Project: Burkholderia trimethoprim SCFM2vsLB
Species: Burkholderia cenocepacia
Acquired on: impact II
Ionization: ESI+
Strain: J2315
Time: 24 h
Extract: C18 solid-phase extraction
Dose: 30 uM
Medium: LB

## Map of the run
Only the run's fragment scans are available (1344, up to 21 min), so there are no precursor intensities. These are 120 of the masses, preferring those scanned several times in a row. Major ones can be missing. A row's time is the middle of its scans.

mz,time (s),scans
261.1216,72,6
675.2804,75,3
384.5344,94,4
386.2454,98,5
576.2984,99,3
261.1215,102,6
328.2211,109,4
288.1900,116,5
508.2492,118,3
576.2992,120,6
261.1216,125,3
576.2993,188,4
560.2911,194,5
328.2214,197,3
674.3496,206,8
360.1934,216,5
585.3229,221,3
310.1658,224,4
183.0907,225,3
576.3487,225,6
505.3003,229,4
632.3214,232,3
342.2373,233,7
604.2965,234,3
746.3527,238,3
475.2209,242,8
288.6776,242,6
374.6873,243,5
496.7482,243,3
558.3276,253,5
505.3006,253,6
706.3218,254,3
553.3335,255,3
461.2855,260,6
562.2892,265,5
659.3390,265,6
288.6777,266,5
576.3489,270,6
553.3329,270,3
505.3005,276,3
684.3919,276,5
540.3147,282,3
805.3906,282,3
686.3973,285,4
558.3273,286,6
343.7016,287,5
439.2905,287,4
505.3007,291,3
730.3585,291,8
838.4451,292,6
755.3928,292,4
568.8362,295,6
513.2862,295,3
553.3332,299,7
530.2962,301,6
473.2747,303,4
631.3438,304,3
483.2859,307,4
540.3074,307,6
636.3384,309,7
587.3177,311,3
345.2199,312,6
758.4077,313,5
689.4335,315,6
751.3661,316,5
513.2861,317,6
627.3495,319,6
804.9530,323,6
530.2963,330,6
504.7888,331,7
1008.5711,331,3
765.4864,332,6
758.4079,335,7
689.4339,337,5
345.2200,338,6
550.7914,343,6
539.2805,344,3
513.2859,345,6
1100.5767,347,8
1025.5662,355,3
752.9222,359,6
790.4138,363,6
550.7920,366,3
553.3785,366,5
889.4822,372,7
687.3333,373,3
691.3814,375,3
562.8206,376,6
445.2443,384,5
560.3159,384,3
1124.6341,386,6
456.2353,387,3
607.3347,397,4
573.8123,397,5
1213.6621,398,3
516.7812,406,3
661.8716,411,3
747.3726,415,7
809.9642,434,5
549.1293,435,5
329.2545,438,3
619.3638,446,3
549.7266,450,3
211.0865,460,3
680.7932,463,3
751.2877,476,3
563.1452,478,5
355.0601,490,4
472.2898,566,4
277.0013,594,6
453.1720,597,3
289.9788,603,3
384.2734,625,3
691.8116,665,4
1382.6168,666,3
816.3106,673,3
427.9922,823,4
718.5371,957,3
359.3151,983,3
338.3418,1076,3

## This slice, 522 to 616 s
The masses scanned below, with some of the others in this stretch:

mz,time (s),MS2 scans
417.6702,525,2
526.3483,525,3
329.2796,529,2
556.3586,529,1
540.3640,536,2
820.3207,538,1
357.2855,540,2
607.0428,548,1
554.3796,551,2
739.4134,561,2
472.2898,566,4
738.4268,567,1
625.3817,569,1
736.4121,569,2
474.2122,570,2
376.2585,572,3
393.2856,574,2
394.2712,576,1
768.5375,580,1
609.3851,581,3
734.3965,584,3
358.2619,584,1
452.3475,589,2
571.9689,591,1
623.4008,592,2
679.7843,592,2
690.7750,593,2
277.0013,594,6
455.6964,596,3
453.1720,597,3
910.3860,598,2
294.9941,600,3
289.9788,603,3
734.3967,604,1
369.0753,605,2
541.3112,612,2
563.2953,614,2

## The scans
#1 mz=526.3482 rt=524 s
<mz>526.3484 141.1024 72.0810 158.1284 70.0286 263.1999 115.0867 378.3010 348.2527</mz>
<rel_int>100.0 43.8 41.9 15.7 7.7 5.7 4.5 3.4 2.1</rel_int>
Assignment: Low-mass fragments fit 115.0867 C5H11N2O+, 72.0810 C4H10N+, 70.0286 C3H4NO+. Formula candidates: C27H48N3O7+, score 0.09. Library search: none.

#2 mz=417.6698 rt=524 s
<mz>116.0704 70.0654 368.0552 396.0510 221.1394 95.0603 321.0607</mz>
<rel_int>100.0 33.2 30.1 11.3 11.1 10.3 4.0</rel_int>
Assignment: Low-mass fragments fit 116.0704 C5H10NO2+, 70.0654 C4H8N+. No confident formula. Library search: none.

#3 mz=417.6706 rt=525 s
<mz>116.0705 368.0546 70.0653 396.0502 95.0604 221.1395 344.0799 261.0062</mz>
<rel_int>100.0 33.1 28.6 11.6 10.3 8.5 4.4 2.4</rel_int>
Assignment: Low-mass fragments fit 116.0705 C5H10NO2+, 70.0653 C4H8N+. No confident formula. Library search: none.

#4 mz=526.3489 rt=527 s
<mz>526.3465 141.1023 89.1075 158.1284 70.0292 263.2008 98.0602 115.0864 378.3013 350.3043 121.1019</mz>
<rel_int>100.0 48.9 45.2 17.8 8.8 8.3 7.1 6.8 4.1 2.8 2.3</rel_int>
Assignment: Low-mass fragments fit 115.0864 C5H11N2O+, 89.1075 C4H13N2+, 70.0292 C3H4NO+. No confident formula. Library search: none.

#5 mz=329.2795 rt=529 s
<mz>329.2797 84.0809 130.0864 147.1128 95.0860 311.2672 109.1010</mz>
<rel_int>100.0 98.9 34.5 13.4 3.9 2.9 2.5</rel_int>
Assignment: Tentatively Lauroyl Lysine, CCCCCCCCCCCC(=O)NCCCCC(N)C(=O)O or a related isomer (C18H36N2O3, [M+H]+).
Peak formulas, by exact mass:
84.0809: C5H10N+
130.0864: C6H12NO2+ (C12H25NO lost)
147.1128: C6H15N2O2+ (C12H22O lost)
329.2797: precursor

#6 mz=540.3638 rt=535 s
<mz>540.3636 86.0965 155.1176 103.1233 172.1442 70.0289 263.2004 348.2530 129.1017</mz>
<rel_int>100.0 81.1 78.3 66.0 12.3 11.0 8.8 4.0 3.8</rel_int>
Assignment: Low-mass fragments fit 103.1233 C5H15N2+, 86.0965 C5H12N+, 70.0289 C3H4NO+. Formula candidates: C28H50N3O7+, score 0.10. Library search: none.

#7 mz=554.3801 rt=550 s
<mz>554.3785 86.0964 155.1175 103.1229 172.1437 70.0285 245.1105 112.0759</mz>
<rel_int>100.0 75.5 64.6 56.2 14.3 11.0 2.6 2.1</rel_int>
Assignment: Low-mass fragments fit 103.1229 C5H15N2+, 86.0964 C5H12N+, 70.0285 C3H4NO+. No confident formula. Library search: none.

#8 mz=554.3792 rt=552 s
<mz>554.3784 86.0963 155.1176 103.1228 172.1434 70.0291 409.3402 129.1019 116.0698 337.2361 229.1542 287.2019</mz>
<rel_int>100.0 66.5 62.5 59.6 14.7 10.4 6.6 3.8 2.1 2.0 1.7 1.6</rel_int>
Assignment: Low-mass fragments fit 103.1228 C5H15N2+, 86.0963 C5H12N+, 70.0291 C3H4NO+. Formula candidates: C29H52N3O7+, score 0.12. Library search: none.

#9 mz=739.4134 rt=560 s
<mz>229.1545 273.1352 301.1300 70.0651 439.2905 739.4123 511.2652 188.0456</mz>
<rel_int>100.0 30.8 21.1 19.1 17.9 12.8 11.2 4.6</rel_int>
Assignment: Likely formula C37H54N8O8 ([M+H]+, ion C37H55N8O8+). Class: Carboxylic acids and derivatives.
Peak formulas, by exact mass:
70.0651: C4H8N+
188.0456: C9H6N3O2+
229.1545: C11H21N2O3+
739.4123: precursor

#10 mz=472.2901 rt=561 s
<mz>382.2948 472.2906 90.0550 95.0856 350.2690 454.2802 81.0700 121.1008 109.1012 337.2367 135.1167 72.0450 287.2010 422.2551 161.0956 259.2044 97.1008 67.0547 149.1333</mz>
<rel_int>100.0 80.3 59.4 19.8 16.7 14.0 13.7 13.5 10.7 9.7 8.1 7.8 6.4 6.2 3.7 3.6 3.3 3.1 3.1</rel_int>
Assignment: Likely formula C24H41NO8 ([M+H]+, ion C24H42NO8+). Class: Carboxylic acids and derivatives. This scan alone may not settle the call.
Peak formulas, by exact mass:
72.0450: C3H6NO+
81.0700: C6H9+
90.0550: C3H8NO2+
95.0856: C7H11+
109.1012: C8H13+
121.1008: C9H13+
135.1167: C10H15+
337.2367: C20H33O4+ (C4H9NO4 lost)
350.2690: C21H36NO3+ (C3H6O5 lost)
382.2948: C22H40NO4+ (C2H2O4 lost)
422.2551: C23H36NO6+
454.2802: C24H40NO7+ (H2O lost)
472.2906: precursor

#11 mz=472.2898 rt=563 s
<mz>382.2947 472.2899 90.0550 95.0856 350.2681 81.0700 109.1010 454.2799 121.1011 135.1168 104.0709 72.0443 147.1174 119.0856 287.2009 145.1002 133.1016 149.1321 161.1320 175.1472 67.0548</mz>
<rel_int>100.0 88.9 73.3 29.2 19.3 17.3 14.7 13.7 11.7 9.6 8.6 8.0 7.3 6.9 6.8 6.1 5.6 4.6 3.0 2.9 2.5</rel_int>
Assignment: Likely formula C24H41NO8 ([M+H]+, ion C24H42NO8+). Class: Carboxylic acids and derivatives.
Peak formulas, by exact mass:
72.0443: C3H6NO+
81.0700: C6H9+
90.0550: C3H8NO2+
95.0856: C7H11+
104.0709: C4H10NO2+
109.1010: C8H13+
119.0856: C9H11+
121.1011: C9H13+
133.1016: C10H13+
135.1168: C10H15+
145.1002: C11H13+
147.1174: C11H15+
149.1321: C11H17+
350.2681: C21H36NO3+ (C3H6O5 lost)
382.2947: C22H40NO4+ (C2H2O4 lost)
454.2799: C24H40NO7+ (H2O lost)
472.2899: precursor

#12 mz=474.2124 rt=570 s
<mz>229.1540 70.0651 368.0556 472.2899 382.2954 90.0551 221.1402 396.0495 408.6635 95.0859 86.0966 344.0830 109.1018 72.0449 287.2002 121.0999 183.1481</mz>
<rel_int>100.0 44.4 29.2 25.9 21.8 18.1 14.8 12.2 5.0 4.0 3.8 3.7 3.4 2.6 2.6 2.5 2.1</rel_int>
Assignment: Low-mass fragments fit 90.0551 C3H8NO2+, 70.0651 C4H8N+. No confident formula. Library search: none.

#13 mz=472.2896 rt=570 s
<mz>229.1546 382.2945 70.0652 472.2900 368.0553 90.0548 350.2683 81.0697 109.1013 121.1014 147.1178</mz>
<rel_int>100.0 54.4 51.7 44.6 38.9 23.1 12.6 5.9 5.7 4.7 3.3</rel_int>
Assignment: Likely formula C24H41NO8 ([M+H]+, ion C24H42NO8+). Class: Carboxylic acids and derivatives. This scan alone may not settle the call.
Peak formulas, by exact mass:
70.0652: C4H8N+
81.0697: C6H9+
90.0548: C3H8NO2+
109.1013: C8H13+
121.1014: C9H13+
350.2683: C21H36NO3+ (C3H6O5 lost)
382.2945: C22H40NO4+ (C2H2O4 lost)
472.2900: precursor

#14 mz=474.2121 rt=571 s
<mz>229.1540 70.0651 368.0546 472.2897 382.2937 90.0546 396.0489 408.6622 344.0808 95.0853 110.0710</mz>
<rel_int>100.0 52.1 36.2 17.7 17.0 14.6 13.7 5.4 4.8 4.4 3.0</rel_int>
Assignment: Low-mass fragments fit 90.0546 C3H8NO2+, 70.0651 C4H8N+. No confident formula. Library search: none.

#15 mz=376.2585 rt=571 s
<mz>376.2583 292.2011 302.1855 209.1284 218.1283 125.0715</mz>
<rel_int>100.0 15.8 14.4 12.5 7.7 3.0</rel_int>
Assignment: Tentatively CC(C)(C)C(=O)Nc1cc(NC(=O)C(C)(C)C)cc(NC(=O)C(C)(C)C)c1 (C21H33N3O3, [M+H]+).
Peak formulas, by exact mass:
125.0715: C6H9N2O+
209.1284: C11H17N2O2+ (C10H17NO lost)
218.1283: C12H16N3O+ (C9H18O2 lost)
292.2011: C16H26N3O2+ (C5H8O lost)
302.1855: C17H24N3O2+ (C4H10O lost)
376.2583: precursor
Possible structures for C21H33N3O3 [M+H]+ (probability):
CC(C)(C)C(=O)Nc1cc(NC(=O)C(C)(C)C)cc(NC(=O)C(C)(C)C)c1: 0.68
N-[3,5-bis(2-methylbutanoylamino)phenyl]-2-methylbutanamide, CCC(C)C(=O)Nc1cc(NC(=O)C(C)CC)cc(NC(=O)C(C)CC)c1: 0.06
N-[3,5-bis(3-methylbutanoylamino)phenyl]-3-methylbutanamide, CC(C)CC(=O)Nc1cc(NC(=O)CC(C)C)cc(NC(=O)CC(C)C)c1: 0.03
something else: 0.23

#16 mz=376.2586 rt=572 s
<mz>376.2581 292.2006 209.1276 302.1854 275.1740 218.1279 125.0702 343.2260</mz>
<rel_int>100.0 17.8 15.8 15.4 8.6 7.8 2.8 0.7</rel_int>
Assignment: Tentatively CC(C)(C)C(=O)Nc1cc(NC(=O)C(C)(C)C)cc(NC(=O)C(C)(C)C)c1 (C21H33N3O3, [M+H]+). Class: Benzene and substituted derivatives.
Peak formulas, by exact mass:
125.0702: C6H9N2O+
209.1276: C11H17N2O2+ (C10H17NO lost)
218.1279: C12H16N3O+ (C9H18O2 lost)
275.1740: C16H23N2O2+ (C5H11NO lost)
292.2006: C16H26N3O2+ (C5H8O lost)
302.1854: C17H24N3O2+ (C4H10O lost)
376.2581: precursor
Possible structures for C21H33N3O3 [M+H]+ (probability):
CC(C)(C)C(=O)Nc1cc(NC(=O)C(C)(C)C)cc(NC(=O)C(C)(C)C)c1: 0.68
something else: 0.32

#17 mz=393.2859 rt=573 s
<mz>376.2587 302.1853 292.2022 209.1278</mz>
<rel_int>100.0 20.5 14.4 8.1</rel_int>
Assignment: Appears at about the same time as scan 15, and the two masses fit one molecule, C21H33N3O3, as [M+H]+ there and [M+NH4]+ here. Tentatively CC(C)(C)C(=O)Nc1cc(NC(=O)C(C)(C)C)cc(NC(=O)C(C)(C)C)c1 (C21H33N3O3, [M+NH4]+). Class: Benzene and substituted derivatives.
Peak formulas, by exact mass:
209.1278: C11H17N2O2+ (C10H20N2O lost)
292.2022: C16H26N3O2+ (C5H11NO lost)
376.2587: C21H34N3O3+ (NH3 lost)
Possible structures for C21H33N3O3 [M+NH4]+ (probability):
CC(C)(C)C(=O)Nc1cc(NC(=O)C(C)(C)C)cc(NC(=O)C(C)(C)C)c1: 0.65
N-[3,5-bis(2-methylbutanoylamino)phenyl]-2-methylbutanamide, CCC(C)C(=O)Nc1cc(NC(=O)C(C)CC)cc(NC(=O)C(C)CC)c1: 0.05
something else: 0.30

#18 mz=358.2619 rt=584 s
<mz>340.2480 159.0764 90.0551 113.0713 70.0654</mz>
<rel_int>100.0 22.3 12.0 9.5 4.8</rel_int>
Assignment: Low-mass fragments fit 113.0713 C5H9N2O+, 90.0551 C3H8NO2+. No confident formula. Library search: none.

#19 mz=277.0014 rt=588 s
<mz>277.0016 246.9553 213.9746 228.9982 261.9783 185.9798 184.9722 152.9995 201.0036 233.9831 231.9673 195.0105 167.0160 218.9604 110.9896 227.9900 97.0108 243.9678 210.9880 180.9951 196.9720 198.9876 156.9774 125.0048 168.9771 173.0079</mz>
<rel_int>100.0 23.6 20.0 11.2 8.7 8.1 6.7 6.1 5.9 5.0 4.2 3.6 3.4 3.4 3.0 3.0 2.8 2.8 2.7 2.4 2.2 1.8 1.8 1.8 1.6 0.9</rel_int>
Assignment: Reads as iron adduct ion (FeC11H11NO4+).

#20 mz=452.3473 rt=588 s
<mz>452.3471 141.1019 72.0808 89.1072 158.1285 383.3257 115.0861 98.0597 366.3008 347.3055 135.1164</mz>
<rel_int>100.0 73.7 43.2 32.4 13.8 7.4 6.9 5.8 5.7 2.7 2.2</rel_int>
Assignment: Low-mass fragments fit 115.0861 C5H11N2O+, 89.1072 C4H13N2+, 72.0808 C4H10N+. Formula candidates: C25H46N3O4+, score 0.23. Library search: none.

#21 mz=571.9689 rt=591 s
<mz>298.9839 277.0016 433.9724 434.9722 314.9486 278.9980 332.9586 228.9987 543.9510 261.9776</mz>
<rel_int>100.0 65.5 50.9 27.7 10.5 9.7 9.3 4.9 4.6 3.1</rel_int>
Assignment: Likely inorganic or metal-containing ion.

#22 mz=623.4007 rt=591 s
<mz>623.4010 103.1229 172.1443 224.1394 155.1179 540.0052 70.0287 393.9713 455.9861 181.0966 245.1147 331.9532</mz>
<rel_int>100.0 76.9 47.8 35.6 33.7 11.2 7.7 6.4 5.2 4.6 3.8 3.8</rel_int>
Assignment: Low-mass fragments fit 103.1229 C5H15N2+, 70.0287 C3H4NO+. No confident formula. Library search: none.

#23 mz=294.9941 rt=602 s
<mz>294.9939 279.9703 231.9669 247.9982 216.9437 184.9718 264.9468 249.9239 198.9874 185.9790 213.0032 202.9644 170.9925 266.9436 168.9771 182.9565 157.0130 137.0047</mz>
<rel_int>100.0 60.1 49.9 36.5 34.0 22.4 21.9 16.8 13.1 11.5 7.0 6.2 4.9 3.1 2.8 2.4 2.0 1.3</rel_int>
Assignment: Likely inorganic or metal-containing ion.

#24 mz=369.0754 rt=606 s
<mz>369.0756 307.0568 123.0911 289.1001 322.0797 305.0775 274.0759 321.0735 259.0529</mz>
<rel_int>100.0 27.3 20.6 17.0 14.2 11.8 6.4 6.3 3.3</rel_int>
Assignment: Mass differences fit CH4S to 321.0735. Formula candidates: C15H17N2O7S+, score 0.16. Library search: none.

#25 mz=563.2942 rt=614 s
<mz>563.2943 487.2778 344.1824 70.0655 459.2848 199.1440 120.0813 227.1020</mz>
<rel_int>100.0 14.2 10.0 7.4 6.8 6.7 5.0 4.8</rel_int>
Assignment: Ion formula probably C28H40N6NaO5+.
Peak formulas, by exact mass:
70.0655: C4H8N+
120.0813: C8H10N+
563.2943: precursor

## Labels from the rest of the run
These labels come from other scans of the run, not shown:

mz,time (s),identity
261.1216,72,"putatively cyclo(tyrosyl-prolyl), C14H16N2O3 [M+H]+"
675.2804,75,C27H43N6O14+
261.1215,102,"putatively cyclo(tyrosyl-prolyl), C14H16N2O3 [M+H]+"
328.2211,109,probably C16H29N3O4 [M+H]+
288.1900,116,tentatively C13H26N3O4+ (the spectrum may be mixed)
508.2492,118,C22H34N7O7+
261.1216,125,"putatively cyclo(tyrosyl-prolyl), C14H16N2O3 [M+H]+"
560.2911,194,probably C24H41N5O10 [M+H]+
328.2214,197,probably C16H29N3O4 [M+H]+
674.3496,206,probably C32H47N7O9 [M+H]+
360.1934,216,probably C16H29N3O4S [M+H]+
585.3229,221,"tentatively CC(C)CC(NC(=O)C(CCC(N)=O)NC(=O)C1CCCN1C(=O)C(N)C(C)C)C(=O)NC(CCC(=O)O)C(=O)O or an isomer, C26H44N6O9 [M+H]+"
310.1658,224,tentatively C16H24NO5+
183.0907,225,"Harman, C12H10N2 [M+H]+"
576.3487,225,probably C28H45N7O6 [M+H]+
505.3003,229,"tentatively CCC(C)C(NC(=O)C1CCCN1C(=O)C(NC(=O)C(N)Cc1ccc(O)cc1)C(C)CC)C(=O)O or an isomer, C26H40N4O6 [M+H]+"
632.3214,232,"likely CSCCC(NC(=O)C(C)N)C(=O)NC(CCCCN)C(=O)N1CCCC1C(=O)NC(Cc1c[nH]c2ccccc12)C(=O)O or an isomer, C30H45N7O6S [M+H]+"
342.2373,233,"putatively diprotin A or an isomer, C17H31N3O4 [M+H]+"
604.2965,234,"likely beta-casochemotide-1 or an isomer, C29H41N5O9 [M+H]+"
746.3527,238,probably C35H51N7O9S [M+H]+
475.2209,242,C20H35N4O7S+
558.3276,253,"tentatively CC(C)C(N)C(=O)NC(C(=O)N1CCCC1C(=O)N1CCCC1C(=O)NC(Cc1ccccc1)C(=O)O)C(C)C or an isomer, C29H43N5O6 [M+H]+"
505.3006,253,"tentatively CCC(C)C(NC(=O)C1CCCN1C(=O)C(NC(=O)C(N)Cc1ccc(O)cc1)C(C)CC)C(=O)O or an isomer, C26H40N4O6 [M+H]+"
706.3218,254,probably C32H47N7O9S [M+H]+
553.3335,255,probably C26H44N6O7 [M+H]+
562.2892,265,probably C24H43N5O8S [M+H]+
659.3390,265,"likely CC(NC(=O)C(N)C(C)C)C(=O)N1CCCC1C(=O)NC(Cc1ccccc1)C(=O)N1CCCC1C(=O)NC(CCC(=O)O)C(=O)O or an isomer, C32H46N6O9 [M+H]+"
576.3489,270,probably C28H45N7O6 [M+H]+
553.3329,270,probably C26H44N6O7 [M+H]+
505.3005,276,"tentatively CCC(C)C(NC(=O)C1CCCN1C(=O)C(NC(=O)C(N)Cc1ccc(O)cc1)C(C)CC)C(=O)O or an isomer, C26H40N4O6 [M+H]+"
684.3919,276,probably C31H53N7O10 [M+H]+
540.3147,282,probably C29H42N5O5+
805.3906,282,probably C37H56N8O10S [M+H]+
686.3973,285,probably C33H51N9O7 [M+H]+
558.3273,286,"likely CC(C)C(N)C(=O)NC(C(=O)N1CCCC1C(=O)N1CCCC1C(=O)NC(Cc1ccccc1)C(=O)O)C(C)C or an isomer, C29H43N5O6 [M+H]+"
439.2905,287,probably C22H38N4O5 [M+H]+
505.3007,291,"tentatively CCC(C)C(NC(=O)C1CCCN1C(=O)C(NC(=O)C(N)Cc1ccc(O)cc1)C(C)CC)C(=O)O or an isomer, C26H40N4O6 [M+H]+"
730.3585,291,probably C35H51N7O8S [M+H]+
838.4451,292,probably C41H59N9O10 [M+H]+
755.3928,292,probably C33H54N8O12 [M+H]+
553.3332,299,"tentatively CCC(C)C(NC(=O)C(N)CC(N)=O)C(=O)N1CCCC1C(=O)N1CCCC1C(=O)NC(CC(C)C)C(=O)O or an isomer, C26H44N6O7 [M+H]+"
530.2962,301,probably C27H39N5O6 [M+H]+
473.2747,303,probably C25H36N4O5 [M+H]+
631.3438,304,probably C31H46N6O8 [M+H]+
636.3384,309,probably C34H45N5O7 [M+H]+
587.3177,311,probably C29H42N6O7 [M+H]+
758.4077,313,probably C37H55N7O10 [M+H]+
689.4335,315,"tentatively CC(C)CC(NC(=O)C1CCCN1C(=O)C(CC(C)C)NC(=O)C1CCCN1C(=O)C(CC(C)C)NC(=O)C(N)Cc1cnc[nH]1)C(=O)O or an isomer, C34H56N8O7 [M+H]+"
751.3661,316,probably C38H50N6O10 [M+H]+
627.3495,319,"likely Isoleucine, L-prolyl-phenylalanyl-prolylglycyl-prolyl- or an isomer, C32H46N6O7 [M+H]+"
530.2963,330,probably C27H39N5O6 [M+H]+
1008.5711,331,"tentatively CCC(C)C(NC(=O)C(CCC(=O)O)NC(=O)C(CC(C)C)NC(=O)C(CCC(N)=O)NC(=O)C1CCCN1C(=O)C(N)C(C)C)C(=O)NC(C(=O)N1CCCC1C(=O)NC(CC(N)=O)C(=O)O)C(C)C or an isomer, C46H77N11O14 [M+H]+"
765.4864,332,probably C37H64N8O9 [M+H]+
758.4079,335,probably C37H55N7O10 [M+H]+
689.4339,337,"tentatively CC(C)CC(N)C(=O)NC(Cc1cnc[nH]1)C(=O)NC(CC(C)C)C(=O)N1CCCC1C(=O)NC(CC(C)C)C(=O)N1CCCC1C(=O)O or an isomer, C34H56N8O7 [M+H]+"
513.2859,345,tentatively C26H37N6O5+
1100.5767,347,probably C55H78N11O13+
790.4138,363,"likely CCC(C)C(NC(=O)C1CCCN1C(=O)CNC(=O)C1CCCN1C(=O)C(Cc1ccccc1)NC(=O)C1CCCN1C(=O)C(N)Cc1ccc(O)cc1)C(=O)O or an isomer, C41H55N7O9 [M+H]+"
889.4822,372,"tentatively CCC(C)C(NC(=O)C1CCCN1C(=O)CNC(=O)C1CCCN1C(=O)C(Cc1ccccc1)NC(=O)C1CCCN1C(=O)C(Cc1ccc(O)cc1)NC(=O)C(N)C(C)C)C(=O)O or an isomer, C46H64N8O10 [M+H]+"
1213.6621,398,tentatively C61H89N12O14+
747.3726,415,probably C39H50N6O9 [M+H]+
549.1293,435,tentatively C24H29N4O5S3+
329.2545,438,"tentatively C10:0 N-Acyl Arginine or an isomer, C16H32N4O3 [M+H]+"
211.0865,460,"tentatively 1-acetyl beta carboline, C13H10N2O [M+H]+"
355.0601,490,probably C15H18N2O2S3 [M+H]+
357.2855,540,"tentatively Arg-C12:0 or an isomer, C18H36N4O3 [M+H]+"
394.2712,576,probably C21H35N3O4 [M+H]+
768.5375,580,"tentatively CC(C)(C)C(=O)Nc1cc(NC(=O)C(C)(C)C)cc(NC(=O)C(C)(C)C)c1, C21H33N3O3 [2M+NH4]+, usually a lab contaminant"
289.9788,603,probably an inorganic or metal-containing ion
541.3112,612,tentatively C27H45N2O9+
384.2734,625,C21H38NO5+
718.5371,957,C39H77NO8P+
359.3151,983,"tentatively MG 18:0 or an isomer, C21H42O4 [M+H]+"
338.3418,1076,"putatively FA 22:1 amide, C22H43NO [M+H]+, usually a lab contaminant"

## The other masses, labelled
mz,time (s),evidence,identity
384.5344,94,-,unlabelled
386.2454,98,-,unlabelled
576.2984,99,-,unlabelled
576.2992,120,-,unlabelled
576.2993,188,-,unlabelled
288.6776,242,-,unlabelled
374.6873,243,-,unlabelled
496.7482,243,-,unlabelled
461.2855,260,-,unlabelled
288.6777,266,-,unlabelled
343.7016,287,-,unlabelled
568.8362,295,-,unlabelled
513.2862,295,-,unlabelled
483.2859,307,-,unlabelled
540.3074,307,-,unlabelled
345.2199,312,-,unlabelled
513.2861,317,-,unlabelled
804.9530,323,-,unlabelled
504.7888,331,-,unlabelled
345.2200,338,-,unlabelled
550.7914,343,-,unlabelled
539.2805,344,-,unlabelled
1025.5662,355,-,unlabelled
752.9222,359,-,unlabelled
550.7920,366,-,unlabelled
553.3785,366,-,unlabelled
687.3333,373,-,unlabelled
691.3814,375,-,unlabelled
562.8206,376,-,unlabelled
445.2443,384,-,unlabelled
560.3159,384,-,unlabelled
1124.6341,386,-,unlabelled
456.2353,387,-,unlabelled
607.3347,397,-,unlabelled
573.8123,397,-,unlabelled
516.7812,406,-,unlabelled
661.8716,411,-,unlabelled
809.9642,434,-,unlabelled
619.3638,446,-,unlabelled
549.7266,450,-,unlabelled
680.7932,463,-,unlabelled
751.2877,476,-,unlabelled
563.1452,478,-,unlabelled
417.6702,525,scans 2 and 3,unlabelled
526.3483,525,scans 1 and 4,unlabelled
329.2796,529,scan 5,"tentatively Lauroyl Lysine or an isomer, C18H36N2O3 [M+H]+"
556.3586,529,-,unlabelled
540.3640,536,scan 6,unlabelled
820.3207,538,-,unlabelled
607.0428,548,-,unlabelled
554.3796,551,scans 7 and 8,unlabelled
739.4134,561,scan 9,probably C37H54N8O8 [M+H]+
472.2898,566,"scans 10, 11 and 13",probably C24H41NO8 [M+H]+
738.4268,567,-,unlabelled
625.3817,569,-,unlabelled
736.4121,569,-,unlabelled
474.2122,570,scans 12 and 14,unlabelled
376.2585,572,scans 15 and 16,"tentatively CC(C)(C)C(=O)Nc1cc(NC(=O)C(C)(C)C)cc(NC(=O)C(C)(C)C)c1, C21H33N3O3 [M+H]+, usually a lab contaminant"
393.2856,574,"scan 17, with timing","probably [M+NH4]+ of the molecule that gives 376.2585 (C21H33N3O3), usually a lab contaminant"
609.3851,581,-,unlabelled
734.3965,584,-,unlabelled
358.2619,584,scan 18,unlabelled
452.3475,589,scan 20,unlabelled
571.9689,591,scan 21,probably an inorganic or metal-containing ion
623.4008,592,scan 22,unlabelled
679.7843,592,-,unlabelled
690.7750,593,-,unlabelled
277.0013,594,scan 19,probably an iron adduct ion
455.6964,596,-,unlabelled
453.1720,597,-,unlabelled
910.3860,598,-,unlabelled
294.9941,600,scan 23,probably an inorganic or metal-containing ion
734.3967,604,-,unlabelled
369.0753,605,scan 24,unlabelled
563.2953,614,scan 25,tentatively C28H40N6NaO5+
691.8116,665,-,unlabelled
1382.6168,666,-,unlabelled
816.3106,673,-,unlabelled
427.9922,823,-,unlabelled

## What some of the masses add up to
- At 572 s, 2 masses probably come from one molecule, tentatively CC(C)(C)C(=O)Nc1cc(NC(=O)C(C)(C)C)cc(NC(=O)C(C)(C)C)c1 (C21H33N3O3), usually a lab contaminant: 376.2585 [M+H]+ and 393.2856 [M+NH4]+.